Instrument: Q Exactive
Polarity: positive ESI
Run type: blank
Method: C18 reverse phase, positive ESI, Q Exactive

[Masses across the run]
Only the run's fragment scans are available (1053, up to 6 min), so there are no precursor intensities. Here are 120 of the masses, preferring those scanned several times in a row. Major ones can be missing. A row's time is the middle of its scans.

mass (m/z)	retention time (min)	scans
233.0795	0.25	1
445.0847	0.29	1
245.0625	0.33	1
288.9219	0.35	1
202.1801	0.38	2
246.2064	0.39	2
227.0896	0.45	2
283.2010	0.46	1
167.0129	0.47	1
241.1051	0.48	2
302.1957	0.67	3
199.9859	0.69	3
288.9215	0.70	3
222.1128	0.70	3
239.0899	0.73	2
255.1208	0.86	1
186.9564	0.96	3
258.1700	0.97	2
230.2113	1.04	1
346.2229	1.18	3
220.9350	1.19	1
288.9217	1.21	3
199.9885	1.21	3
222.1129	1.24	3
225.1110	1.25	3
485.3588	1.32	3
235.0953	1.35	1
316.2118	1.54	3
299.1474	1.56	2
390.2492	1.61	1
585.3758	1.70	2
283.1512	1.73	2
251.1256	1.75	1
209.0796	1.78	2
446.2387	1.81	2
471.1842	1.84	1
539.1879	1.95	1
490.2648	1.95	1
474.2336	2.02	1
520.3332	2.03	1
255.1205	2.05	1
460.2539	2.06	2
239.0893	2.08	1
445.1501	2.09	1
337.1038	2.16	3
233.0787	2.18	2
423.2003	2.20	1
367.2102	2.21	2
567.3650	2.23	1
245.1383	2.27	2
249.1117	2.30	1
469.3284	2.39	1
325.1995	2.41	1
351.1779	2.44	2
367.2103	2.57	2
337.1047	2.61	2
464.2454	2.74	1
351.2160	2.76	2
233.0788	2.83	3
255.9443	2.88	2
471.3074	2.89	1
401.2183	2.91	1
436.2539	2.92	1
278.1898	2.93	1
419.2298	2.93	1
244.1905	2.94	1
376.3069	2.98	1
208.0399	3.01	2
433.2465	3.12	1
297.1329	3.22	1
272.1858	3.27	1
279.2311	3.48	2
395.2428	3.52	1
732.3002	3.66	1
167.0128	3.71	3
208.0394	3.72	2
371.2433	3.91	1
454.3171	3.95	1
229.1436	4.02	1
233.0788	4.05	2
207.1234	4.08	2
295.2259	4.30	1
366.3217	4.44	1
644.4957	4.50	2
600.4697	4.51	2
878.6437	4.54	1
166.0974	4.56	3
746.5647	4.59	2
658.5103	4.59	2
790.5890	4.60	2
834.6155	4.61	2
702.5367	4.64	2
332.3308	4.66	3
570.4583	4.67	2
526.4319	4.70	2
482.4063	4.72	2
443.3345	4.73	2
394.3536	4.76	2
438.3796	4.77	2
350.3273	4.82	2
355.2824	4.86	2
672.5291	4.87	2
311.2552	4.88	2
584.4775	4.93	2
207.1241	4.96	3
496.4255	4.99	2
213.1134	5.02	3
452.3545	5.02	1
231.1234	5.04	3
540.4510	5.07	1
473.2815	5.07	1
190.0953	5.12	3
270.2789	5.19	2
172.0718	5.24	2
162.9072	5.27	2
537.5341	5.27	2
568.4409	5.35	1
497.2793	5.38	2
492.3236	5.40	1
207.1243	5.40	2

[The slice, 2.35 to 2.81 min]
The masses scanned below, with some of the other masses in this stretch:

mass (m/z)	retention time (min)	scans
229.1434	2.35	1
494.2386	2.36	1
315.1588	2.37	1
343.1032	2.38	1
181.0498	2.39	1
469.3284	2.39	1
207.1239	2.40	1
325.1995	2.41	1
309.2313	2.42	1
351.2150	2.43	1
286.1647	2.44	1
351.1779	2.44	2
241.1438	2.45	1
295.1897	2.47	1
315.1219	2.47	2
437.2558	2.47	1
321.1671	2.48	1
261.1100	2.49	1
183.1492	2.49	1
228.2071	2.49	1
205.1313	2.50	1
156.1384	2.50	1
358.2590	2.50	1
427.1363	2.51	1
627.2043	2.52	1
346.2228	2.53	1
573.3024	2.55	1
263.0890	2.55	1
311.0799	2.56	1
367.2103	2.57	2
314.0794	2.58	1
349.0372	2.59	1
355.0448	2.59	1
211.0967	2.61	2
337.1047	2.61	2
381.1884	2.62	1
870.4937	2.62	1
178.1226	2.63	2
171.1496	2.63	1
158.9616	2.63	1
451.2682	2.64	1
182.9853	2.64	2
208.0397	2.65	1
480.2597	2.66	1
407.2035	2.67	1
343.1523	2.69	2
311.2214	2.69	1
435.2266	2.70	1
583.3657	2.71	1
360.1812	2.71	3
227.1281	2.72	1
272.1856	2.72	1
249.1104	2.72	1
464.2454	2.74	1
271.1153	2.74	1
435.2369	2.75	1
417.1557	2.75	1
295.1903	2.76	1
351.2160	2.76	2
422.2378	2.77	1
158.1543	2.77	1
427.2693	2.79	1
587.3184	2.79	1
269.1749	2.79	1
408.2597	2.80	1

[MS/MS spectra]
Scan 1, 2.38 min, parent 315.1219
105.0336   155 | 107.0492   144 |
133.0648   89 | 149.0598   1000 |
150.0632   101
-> Likely Diethylene glycol dibenzoate, O=C(OCCOCCOC(=O)c1ccccc1)c1ccccc1 (C18H18O5, [M+H]+). Estimated probability 0.83.
Candidates for C18H18O5 [M+H]+, with the chance of each:
  Diethylene glycol dibenzoate, O=C(OCCOCCOC(=O)c1ccccc1)c1ccccc1 (0.83)
  other (0.17)
Peak assignments:
  m/z 105.0336 C7H5O+ benzoyl
  m/z 107.0492 C7H7O+ (piece *C(=O)c1ccccc1)
  m/z 133.0648 C9H9O+
  m/z 149.0598 C9H9O2+ (piece *CCOC(=O)c1ccccc1)

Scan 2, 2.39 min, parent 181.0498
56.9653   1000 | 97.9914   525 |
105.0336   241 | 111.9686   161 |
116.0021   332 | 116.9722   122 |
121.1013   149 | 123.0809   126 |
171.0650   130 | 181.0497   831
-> Ion formula probably C9H9O4+. Some main peaks are unassigned, so the spectrum may be mixed.

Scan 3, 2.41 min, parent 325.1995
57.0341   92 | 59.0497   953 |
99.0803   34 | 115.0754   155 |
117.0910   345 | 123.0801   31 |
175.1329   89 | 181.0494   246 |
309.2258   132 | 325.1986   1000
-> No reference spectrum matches. Tentative formulas, best first: C18H29O5+, score 0.22. Low-mass fragments fit 59.0497 C3H7O+, 57.0341 C3H5O+.

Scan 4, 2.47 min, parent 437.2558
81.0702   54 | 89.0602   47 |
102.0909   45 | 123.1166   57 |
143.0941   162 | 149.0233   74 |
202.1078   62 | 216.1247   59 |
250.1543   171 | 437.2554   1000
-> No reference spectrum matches. Formula: undetermined. Low-mass fragments fit 123.1166 C9H15+, 89.0602 C4H9O2+, 81.0702 C6H9+.

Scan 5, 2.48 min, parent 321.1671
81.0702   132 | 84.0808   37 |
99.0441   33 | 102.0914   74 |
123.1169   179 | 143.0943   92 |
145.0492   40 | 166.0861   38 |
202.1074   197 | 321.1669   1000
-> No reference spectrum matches. Formula: undetermined. Low-mass fragments fit 123.1169 C9H15+, 102.0914 C5H12NO+, 84.0808 C5H10N+, 81.0702 C6H9+.

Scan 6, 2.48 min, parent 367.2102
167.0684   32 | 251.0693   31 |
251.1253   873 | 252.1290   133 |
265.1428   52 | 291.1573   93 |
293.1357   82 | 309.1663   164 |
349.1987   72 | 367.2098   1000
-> Ion C18H32NaO6+, likely [M+Na]+ of C18H32O6; structure open. Estimated probability 0.86.
Peak assignments:
  m/z 251.1253 C12H20NaO4+
  m/z 265.1428 C15H21O4+
  m/z 291.1573 C15H24NaO4+
  m/z 293.1357 C14H22NaO5+
  m/z 309.1663 C15H26NaO5+
  m/z 349.1987 C18H30NaO5+
  m/z 367.2098 C18H32NaO6+ (precursor)

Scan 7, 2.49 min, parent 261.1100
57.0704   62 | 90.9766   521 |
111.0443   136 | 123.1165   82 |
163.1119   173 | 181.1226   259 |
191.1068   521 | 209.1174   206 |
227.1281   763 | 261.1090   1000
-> Ion C13H18NaO4+, likely [M+Na]+ of C13H18O4; structure open. Another ion of the same compound would help confirm this. Estimated probability 0.88.
Peak assignments:
  m/z 57.0704 C4H9+
  m/z 111.0443 C6H7O2+
  m/z 123.1165 C9H15+
  m/z 163.1119 C11H15O+
  m/z 181.1226 C11H17O2+
  m/z 191.1068 C12H15O2+
  m/z 209.1174 C12H17O3+
  m/z 261.1090 C13H18NaO4+ (precursor)

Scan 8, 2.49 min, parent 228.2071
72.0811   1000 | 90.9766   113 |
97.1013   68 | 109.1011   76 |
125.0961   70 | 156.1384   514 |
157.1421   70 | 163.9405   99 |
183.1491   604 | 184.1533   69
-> Ion formula probably C12H26N3O+. Estimated probability 0.58.
Peak assignments:
  m/z 72.0811 C4H10N+
  m/z 97.1013 C7H13+
  m/z 109.1011 C8H13+
  m/z 125.0961 C8H13O+
  m/z 156.1384 C9H18NO+
  m/z 183.1491 C10H19N2O+

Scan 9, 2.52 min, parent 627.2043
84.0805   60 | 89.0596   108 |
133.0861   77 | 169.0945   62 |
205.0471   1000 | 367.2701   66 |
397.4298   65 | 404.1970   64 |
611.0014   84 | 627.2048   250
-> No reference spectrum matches. Formula: undetermined. Low-mass fragments fit 133.0861 C6H13O3+, 89.0596 C4H9O2+, 84.0805 C5H10N+.

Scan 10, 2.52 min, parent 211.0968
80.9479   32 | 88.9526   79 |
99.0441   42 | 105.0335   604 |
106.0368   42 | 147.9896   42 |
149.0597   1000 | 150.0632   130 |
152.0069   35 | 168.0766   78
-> Tentatively 2-(2-Hydroxyethoxy)ethyl benzoate, O=C(OCCOCCO)c1ccccc1 (C11H14O4, [M+H]+). Estimated probability 0.60. Likely class: Benzene and substituted derivatives.
Candidates for C11H14O4 [M+H]+, with the chance of each:
  2-(2-Hydroxyethoxy)ethyl benzoate, O=C(OCCOCCO)c1ccccc1 (0.60)
  other (0.40)
Peak assignments:
  m/z 99.0441 C5H7O2+
  m/z 105.0335 C7H5O+
  m/z 149.0597 C9H9O2+

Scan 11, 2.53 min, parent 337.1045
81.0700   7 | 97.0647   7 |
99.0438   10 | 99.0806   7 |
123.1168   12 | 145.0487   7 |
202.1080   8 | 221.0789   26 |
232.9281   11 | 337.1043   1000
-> Ion formula probably C18H18NaO5+. Estimated probability 0.66.
Peak assignments:
  m/z 81.0700 C6H9+
  m/z 97.0647 C6H9O+
  m/z 99.0438 C5H7O2+
  m/z 99.0806 C6H11O+
  m/z 145.0487 C6H9O4+
  m/z 221.0789 C10H14NaO4+
  m/z 337.1043 C18H18NaO5+ (precursor)

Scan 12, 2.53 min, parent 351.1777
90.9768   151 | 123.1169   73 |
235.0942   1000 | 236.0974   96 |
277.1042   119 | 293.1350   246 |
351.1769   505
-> Ion C17H28NaO6+, likely [M+Na]+ of C17H28O6; structure open. Estimated probability 0.86.
Peak assignments:
  m/z 123.1169 C9H15+
  m/z 235.0942 C11H16NaO4+
  m/z 277.1042 C13H18NaO5+
  m/z 293.1350 C14H22NaO5+
  m/z 351.1769 C17H28NaO6+ (precursor)

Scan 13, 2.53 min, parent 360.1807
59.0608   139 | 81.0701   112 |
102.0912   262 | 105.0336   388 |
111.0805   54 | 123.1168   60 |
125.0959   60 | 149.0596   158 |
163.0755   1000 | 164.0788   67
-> Ion formula probably C20H26NO5+. Estimated probability 0.62.
Peak assignments:
  m/z 81.0701 C6H9+
  m/z 105.0336 C7H5O+
  m/z 111.0805 C7H11O+
  m/z 123.1168 C9H15+
  m/z 125.0959 C8H13O+
  m/z 149.0596 C9H9O2+
  m/z 163.0755 C10H11O2+

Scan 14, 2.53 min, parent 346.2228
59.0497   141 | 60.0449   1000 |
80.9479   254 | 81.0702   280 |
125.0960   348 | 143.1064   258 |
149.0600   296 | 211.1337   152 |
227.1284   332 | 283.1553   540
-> Ion formula probably C17H32NO6+. A better scan would help confirm this. Estimated probability 0.80.
Peak assignments:
  m/z 59.0497 C3H7O+
  m/z 81.0702 C6H9+
  m/z 125.0960 C8H13O+
  m/z 143.1064 C8H15O2+
  m/z 149.0600 C9H9O2+
  m/z 211.1337 C12H19O3+
  m/z 227.1284 C12H19O4+
  m/z 283.1553 C15H23O5+

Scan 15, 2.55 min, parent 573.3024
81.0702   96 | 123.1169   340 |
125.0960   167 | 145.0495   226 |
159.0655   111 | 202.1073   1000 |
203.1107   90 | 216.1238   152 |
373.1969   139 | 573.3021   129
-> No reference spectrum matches. Tentative formulas, best first: C27H45N2O11+, score 0.27. Low-mass fragments fit 123.1169 C9H15+, 81.0702 C6H9+.

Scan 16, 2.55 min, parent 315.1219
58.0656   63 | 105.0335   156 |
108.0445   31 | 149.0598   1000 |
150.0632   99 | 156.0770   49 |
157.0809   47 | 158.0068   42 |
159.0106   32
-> Ion formula probably C18H19O5+. Another ion of the same compound would help confirm this. Estimated probability 0.67.
Peak assignments:
  m/z 105.0335 C7H5O+
  m/z 149.0598 C9H9O2+

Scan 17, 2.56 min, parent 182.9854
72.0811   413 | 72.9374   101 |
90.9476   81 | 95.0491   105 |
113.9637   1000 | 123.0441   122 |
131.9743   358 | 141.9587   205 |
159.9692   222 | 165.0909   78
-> Probably not a sample metabolite as such: iron adduct ion, FeC5H7N2O2+. Estimated probability 0.82.

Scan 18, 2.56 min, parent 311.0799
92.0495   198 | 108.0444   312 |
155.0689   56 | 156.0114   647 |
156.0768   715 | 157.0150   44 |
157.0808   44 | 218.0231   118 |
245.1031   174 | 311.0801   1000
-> [M+H]+, C12H14N4O4S, COc1cc(NS(=O)(=O)c2ccc(N)cc2)nc(OC)n1, Sulfadimethoxine [level 2] Alternative with the same formula: Sulfadoxine (COc1ncnc(NS(=O)(=O)c2ccc(N)cc2)c1OC).
Peak assignments:
  m/z 92.0495 C6H6N+
  m/z 108.0444 C6H6NO+
  m/z 156.0114 C6H6NO2S+
  m/z 156.0768 C6H10N3O2+
  m/z 218.0231 C6H8N3O4S+
  m/z 245.1031 C12H13N4O2+
  m/z 311.0801 C12H15N4O4S+ (precursor)

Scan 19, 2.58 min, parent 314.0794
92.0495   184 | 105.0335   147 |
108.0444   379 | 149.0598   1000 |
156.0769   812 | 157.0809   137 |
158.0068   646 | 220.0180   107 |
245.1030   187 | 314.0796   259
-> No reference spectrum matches. Formula: undetermined. Low-mass fragments fit 92.0495 C6H6N+.

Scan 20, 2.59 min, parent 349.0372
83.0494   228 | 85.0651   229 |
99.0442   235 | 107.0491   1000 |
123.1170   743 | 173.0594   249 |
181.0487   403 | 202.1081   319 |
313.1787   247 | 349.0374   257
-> Elutes with scan 18, and together they fit one molecule, C12H14N4O4S, as [M+H]+ there and [M+K]+ here. Likely Sulfadimethoxine, COc1cc(NS(=O)(=O)c2ccc(N)cc2)nc(OC)n1 (C12H14N4O4S, [M+K]+). A better scan would help confirm this. Estimated probability 0.78.
Candidates for C12H14N4O4S [M+K]+, with the chance of each:
  Sulfadimethoxine, COc1cc(NS(=O)(=O)c2ccc(N)cc2)nc(OC)n1 (0.78)
  other (0.22)
Peak assignments:
  m/z 83.0494 C5H7O+
  m/z 85.0651 C5H9O+
  m/z 99.0442 C5H7O2+
  m/z 107.0491 C7H7O+
  m/z 349.0374 C12H14KN4O4S+ (precursor)

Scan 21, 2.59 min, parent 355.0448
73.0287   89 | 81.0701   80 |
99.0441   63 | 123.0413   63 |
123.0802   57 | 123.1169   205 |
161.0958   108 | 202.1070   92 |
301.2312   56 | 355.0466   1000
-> Elutes with scan 18, and together they fit one molecule, C12H14N4O4S, as [M+H]+ there and [M+2Na-H]+ here. Without that clue: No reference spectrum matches. Tentative formulas, best first: C10H17N2O8P2+, score 0.39. Low-mass fragments fit 123.1169 C9H15+, 81.0701 C6H9+, 73.0287 C3H5O2+.

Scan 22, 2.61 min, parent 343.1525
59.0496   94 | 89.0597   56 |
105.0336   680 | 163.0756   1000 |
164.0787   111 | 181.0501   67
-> Tentatively Di(propylene glycol) dibenzoate, CC(COCC(C)OC(=O)c1ccccc1)OC(=O)c1ccccc1 (C20H22O5, [M+H]+). Estimated probability 0.60.
Candidates for C20H22O5 [M+H]+, with the chance of each:
  Di(propylene glycol) dibenzoate, CC(COCC(C)OC(=O)c1ccccc1)OC(=O)c1ccccc1 (0.60)
  2-(2-benzoyloxypropoxy)propyl benzoate, CC(COC(=O)c1ccccc1)OCC(C)OC(=O)c1ccccc1 (0.11)
  3-(3-benzoyloxypropoxy)propyl benzoate, O=C(OCCCOCCCOC(=O)c1ccccc1)c1ccccc1 (0.10)
  2-(1-benzoyloxypropan-2-yloxy)propyl benzoate, CC(COC(=O)c1ccccc1)OC(C)COC(=O)c1ccccc1 (0.09)
  other (0.10)
Peak assignments:
  m/z 59.0496 C3H7O+
  m/z 105.0336 C7H5O+
  m/z 163.0756 C10H11O2+
  m/z 181.0501 C9H9O4+

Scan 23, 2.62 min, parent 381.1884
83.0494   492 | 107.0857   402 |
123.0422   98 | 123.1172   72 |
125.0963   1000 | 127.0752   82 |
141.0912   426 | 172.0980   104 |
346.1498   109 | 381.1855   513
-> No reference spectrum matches. Tentative formulas, best first: C18H30NaO7+, score 0.37; C15H29N2O9+, score 0.11. Low-mass fragments fit 141.0912 C8H13O2+, 125.0963 C8H13O+, 123.1172 C9H15+, 107.0857 C8H11+, 83.0494 C5H7O+.

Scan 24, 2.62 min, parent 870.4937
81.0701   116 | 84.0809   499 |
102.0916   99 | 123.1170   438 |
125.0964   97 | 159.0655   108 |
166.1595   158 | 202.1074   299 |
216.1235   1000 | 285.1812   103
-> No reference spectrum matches. Formula: undetermined. Low-mass fragments fit 166.1595 C11H20N+, 125.0964 C8H13O+, 123.1170 C9H15+, 102.0916 C5H12NO+, 84.0809 C5H10N+, 81.0701 C6H9+.

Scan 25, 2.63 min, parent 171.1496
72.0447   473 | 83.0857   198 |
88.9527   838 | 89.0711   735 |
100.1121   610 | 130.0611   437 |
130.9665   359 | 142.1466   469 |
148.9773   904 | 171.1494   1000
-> Ion C9H19N2O+, likely [M+H]+ of C9H18N2O; structure open.

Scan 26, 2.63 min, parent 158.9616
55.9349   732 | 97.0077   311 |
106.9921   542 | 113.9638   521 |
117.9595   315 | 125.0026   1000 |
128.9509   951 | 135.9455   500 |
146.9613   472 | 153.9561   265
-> Reads as salt cluster ion. Estimated probability 0.80.

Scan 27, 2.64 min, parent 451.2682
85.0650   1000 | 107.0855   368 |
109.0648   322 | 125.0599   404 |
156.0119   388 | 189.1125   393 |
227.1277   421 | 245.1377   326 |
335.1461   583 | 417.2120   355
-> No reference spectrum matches. Formula: undetermined. Low-mass fragments fit 125.0599 C7H9O2+, 107.0855 C8H11+, 85.0650 C5H9O+.

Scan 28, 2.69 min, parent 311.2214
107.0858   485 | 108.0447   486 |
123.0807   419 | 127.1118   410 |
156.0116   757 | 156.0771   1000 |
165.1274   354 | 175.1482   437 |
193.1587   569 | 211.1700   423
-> Ion formula probably C18H31O4+. Estimated probability 0.63.
Peak assignments:
  m/z 107.0858 C8H11+
  m/z 123.0807 C8H11O+
  m/z 127.1118 C8H15O+
  m/z 165.1274 C11H17O+
  m/z 175.1482 C13H19+
  m/z 193.1587 C13H21O+
  m/z 211.1700 C13H23O2+

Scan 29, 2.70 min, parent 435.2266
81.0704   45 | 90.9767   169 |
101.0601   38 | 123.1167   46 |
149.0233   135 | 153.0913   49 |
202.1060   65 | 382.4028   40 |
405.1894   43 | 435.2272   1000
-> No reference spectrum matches. Formula: undetermined. Low-mass fragments fit 123.1167 C9H15+, 101.0601 C5H9O2+, 81.0704 C6H9+.

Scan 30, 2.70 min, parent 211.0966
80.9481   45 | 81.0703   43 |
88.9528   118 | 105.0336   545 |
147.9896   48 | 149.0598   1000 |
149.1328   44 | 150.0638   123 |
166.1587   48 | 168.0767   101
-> Likely 2-(2-Hydroxyethoxy)ethyl benzoate, O=C(OCCOCCO)c1ccccc1 (C11H14O4, [M+H]+). Estimated probability 0.72. Likely class: Benzene and substituted derivatives.
Candidates for C11H14O4 [M+H]+, with the chance of each:
  2-(2-Hydroxyethoxy)ethyl benzoate, O=C(OCCOCCO)c1ccccc1 (0.72)
  other (0.28)
Peak assignments:
  m/z 81.0703 C6H9+
  m/z 105.0336 C7H5O+ benzoyl
  m/z 149.0598 C9H9O2+ (piece *CCOC(=O)c1ccccc1)

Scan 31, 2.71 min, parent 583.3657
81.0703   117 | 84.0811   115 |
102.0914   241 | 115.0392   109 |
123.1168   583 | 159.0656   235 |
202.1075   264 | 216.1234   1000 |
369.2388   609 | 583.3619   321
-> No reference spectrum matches. Formula: undetermined. Low-mass fragments fit 123.1168 C9H15+, 115.0392 C5H7O3+, 102.0914 C5H12NO+, 84.0811 C5H10N+, 81.0703 C6H9+.

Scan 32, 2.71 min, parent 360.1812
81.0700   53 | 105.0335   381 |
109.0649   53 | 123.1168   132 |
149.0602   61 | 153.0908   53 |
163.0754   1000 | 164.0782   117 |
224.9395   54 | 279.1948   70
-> Tentatively Di(propylene glycol) dibenzoate, CC(COCC(C)OC(=O)c1ccccc1)OC(=O)c1ccccc1 (C20H22O5, [M+NH4]+). Estimated probability 0.59.
Candidates for C20H22O5 [M+NH4]+, with the chance of each:
  Di(propylene glycol) dibenzoate, CC(COCC(C)OC(=O)c1ccccc1)OC(=O)c1ccccc1 (0.59)
  2-(2-benzoyloxypropoxy)propyl benzoate, CC(COC(=O)c1ccccc1)OCC(C)OC(=O)c1ccccc1 (0.14)
  2-(1-benzoyloxypropan-2-yloxy)propyl benzoate, CC(COC(=O)c1ccccc1)OC(C)COC(=O)c1ccccc1 (0.06)
  3-(3-benzoyloxypropoxy)propyl benzoate, O=C(OCCCOCCCOC(=O)c1ccccc1)c1ccccc1 (0.04)
  other (0.17)
Peak assignments:
  m/z 81.0700 C6H9+
  m/z 105.0335 C7H5O+
  m/z 109.0649 C7H9O+
  m/z 123.1168 C9H15+
  m/z 149.0602 C9H9O2+
  m/z 153.0908 C9H13O2+
  m/z 163.0754 C10H11O2+

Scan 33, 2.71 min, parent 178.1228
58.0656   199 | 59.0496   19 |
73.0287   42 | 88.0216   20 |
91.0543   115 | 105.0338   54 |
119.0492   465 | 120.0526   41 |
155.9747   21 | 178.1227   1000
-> Likely trimethyl(phenacyl)azanium, C[N+](C)(C)CC(=O)c1ccccc1 (C11H16NO, [M]+). Estimated probability 0.76.
Candidates for C11H16NO [M]+, with the chance of each:
  trimethyl(phenacyl)azanium, C[N+](C)(C)CC(=O)c1ccccc1 (0.76)
  other (0.24)
Peak assignments:
  m/z 58.0656 C3H8N+ dimethyliminium
  m/z 91.0543 C7H7+
  m/z 105.0338 C7H5O+ benzoyl
  m/z 119.0492 C8H7O+ (piece *CC(=O)c1ccccc1)
  m/z 178.1227 C11H16NO+ (precursor)

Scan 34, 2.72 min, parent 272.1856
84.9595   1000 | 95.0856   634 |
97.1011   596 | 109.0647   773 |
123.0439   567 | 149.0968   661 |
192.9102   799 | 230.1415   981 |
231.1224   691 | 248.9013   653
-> Ion formula probably C14H26NO4+.

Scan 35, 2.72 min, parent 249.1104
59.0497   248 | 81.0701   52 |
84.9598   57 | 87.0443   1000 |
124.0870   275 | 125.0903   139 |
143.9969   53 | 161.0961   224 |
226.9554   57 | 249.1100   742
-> Ion C12H18NaO4+, likely [M+Na]+ of C12H18O4; structure open. Another ion of the same compound would help confirm this. Estimated probability 0.85.
Peak assignments:
  m/z 59.0497 C3H7O+
  m/z 81.0701 C6H9+
  m/z 87.0443 C4H7O2+
  m/z 161.0961 C11H13O+
  m/z 249.1100 C12H18NaO4+ (precursor)

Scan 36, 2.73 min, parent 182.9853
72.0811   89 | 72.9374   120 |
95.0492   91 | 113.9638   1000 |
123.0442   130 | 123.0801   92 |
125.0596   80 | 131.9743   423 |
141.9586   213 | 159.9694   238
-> Probably not a sample metabolite as such: iron adduct ion, FeC5H7N2O2+. A better scan would help confirm this. Estimated probability 0.92.

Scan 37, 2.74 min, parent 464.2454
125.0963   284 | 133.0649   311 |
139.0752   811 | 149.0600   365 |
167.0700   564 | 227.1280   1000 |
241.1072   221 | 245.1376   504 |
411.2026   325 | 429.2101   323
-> Ion formula probably C21H38NO10+.
Peak assignments:
  m/z 125.0963 C8H13O+
  m/z 133.0649 C9H9O+
  m/z 139.0752 C8H11O2+
  m/z 149.0600 C9H9O2+
  m/z 167.0700 C9H11O3+
  m/z 227.1280 C12H19O4+
  m/z 241.1072 C12H17O5+
  m/z 245.1376 C12H21O5+
  m/z 411.2026 C21H31O8+
  m/z 429.2101 C21H33O9+

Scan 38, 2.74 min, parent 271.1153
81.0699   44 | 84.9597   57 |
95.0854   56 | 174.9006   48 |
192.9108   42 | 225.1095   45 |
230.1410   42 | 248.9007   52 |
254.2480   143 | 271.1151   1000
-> Composition C11H20NaO6+; not identified further. Another ion of the same compound would help confirm this.

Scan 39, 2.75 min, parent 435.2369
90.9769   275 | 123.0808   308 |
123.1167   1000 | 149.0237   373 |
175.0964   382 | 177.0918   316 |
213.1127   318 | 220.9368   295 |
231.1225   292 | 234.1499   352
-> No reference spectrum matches. Tentative formulas, best first: C24H35O7+, score 0.32. Low-mass fragments fit 123.1167 C9H15+, 123.0808 C8H11O+.

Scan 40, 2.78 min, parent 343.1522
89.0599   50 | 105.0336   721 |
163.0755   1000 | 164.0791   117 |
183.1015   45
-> Tentatively Di(propylene glycol) dibenzoate, CC(COCC(C)OC(=O)c1ccccc1)OC(=O)c1ccccc1 (C20H22O5, [M+H]+). Estimated probability 0.60. Likely class: Benzene and substituted derivatives.
Candidates for C20H22O5 [M+H]+, with the chance of each:
  Di(propylene glycol) dibenzoate, CC(COCC(C)OC(=O)c1ccccc1)OC(=O)c1ccccc1 (0.60)
  2-(2-benzoyloxypropoxy)propyl benzoate, CC(COC(=O)c1ccccc1)OCC(C)OC(=O)c1ccccc1 (0.11)
  3-(3-benzoyloxypropoxy)propyl benzoate, O=C(OCCCOCCCOC(=O)c1ccccc1)c1ccccc1 (0.10)
  2-(1-benzoyloxypropan-2-yloxy)propyl benzoate, CC(COC(=O)c1ccccc1)OC(C)COC(=O)c1ccccc1 (0.09)
  other (0.10)
Peak assignments:
  m/z 105.0336 C7H5O+
  m/z 163.0755 C10H11O2+
  m/z 183.1015 C10H15O3+

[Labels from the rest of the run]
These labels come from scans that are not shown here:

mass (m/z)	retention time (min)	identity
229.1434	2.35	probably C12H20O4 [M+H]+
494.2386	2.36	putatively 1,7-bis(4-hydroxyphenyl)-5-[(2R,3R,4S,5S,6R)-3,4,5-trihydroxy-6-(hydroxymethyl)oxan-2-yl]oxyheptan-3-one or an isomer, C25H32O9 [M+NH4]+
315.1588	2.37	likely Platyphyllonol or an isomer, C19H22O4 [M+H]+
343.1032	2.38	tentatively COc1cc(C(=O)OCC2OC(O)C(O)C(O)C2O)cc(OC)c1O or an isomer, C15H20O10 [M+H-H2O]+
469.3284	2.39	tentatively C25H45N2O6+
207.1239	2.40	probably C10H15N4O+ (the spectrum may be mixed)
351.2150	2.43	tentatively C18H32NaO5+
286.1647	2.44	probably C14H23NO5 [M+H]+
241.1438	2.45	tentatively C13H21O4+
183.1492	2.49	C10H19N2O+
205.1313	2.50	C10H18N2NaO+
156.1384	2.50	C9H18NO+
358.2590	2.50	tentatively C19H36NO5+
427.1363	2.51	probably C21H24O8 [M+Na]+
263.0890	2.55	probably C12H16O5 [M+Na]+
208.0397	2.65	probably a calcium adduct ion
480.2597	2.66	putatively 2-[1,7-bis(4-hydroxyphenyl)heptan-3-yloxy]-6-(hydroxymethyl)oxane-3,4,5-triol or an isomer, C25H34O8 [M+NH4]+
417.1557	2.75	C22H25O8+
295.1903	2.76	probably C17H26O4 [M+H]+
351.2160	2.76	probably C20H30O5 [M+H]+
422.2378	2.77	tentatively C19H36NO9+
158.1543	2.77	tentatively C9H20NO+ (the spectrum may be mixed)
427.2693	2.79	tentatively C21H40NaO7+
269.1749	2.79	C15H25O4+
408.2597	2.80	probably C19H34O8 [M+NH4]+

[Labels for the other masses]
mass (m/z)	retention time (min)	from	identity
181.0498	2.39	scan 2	tentatively C9H9O4+ (the spectrum may be mixed)
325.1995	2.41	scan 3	unknown
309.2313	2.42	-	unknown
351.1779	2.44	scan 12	probably C17H28O6 [M+Na]+
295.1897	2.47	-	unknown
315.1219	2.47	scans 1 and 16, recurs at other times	likely Diethylene glycol dibenzoate, C18H18O5 [M+H]+, usually a lab contaminant (perhaps background, or a peak's tail)
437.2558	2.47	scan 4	unknown
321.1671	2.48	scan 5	unknown
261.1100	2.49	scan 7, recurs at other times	probably C13H18O4 [M+Na]+ (perhaps background, or a peak's tail)
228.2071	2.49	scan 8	tentatively C12H26N3O+
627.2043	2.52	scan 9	unknown
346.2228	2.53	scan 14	tentatively C17H32NO6+
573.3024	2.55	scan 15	unknown
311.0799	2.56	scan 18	putatively Sulfadimethoxine or an isomer, C12H14N4O4S [M+H]+, often an added standard
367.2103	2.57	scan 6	probably C18H32O6 [M+Na]+
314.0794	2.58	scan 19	unknown
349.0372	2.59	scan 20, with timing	probably [M+K]+ of the molecule that gives 311.0799 (putatively Sulfadimethoxine or an isomer), often an added standard
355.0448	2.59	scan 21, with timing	probably [M+2Na-H]+ of the molecule that gives 311.0799 (putatively Sulfadimethoxine or an isomer), often an added standard
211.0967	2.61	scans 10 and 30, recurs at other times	likely 2-(2-Hydroxyethoxy)ethyl benzoate, C11H14O4 [M+H]+, usually a lab contaminant (perhaps background, or a peak's tail)
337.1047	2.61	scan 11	tentatively C18H18NaO5+
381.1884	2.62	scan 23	unknown
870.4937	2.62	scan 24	unknown
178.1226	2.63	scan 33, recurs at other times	likely trimethyl(phenacyl)azanium, C11H16NO [M]+ (perhaps background, or a peak's tail)
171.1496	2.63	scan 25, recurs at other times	probably C9H18N2O [M+H]+ (perhaps background, or a peak's tail)
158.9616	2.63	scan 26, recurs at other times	probably a salt cluster ion (perhaps background, or a peak's tail)
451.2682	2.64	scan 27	unknown
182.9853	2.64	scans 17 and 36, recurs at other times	probably an iron adduct ion (perhaps background, or a peak's tail)
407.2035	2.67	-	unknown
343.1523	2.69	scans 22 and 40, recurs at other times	tentatively Di(propylene glycol) dibenzoate, C20H22O5 [M+H]+, usually a lab contaminant (perhaps background, or a peak's tail)
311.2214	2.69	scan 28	tentatively C18H31O4+
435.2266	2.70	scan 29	unknown
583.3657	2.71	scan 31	unknown
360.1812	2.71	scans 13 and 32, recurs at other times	tentatively Di(propylene glycol) dibenzoate, C20H22O5 [M+NH4]+, usually a lab contaminant (perhaps background, or a peak's tail)
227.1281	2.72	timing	probably [M+H]+ of the molecule that gives 249.1104 (C12H18O4)
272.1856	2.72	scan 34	tentatively C14H26NO4+
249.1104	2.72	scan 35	probably C12H18O4 [M+Na]+
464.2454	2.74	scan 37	tentatively C21H38NO10+
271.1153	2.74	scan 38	probably C11H20NaO6+
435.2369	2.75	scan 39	unknown
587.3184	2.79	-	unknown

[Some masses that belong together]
- At 2.56 min, 3 masses probably come from one molecule, putatively Sulfadimethoxine or an isomer (C12H14N4O4S), often an added standard: 311.0799 [M+H]+, 349.0372 [M+K]+ and 355.0448 [M+2Na-H]+.
- At 2.72 min, 2 masses probably come from one molecule, C12H18O4: 249.1104 [M+Na]+ and 227.1281 [M+H]+.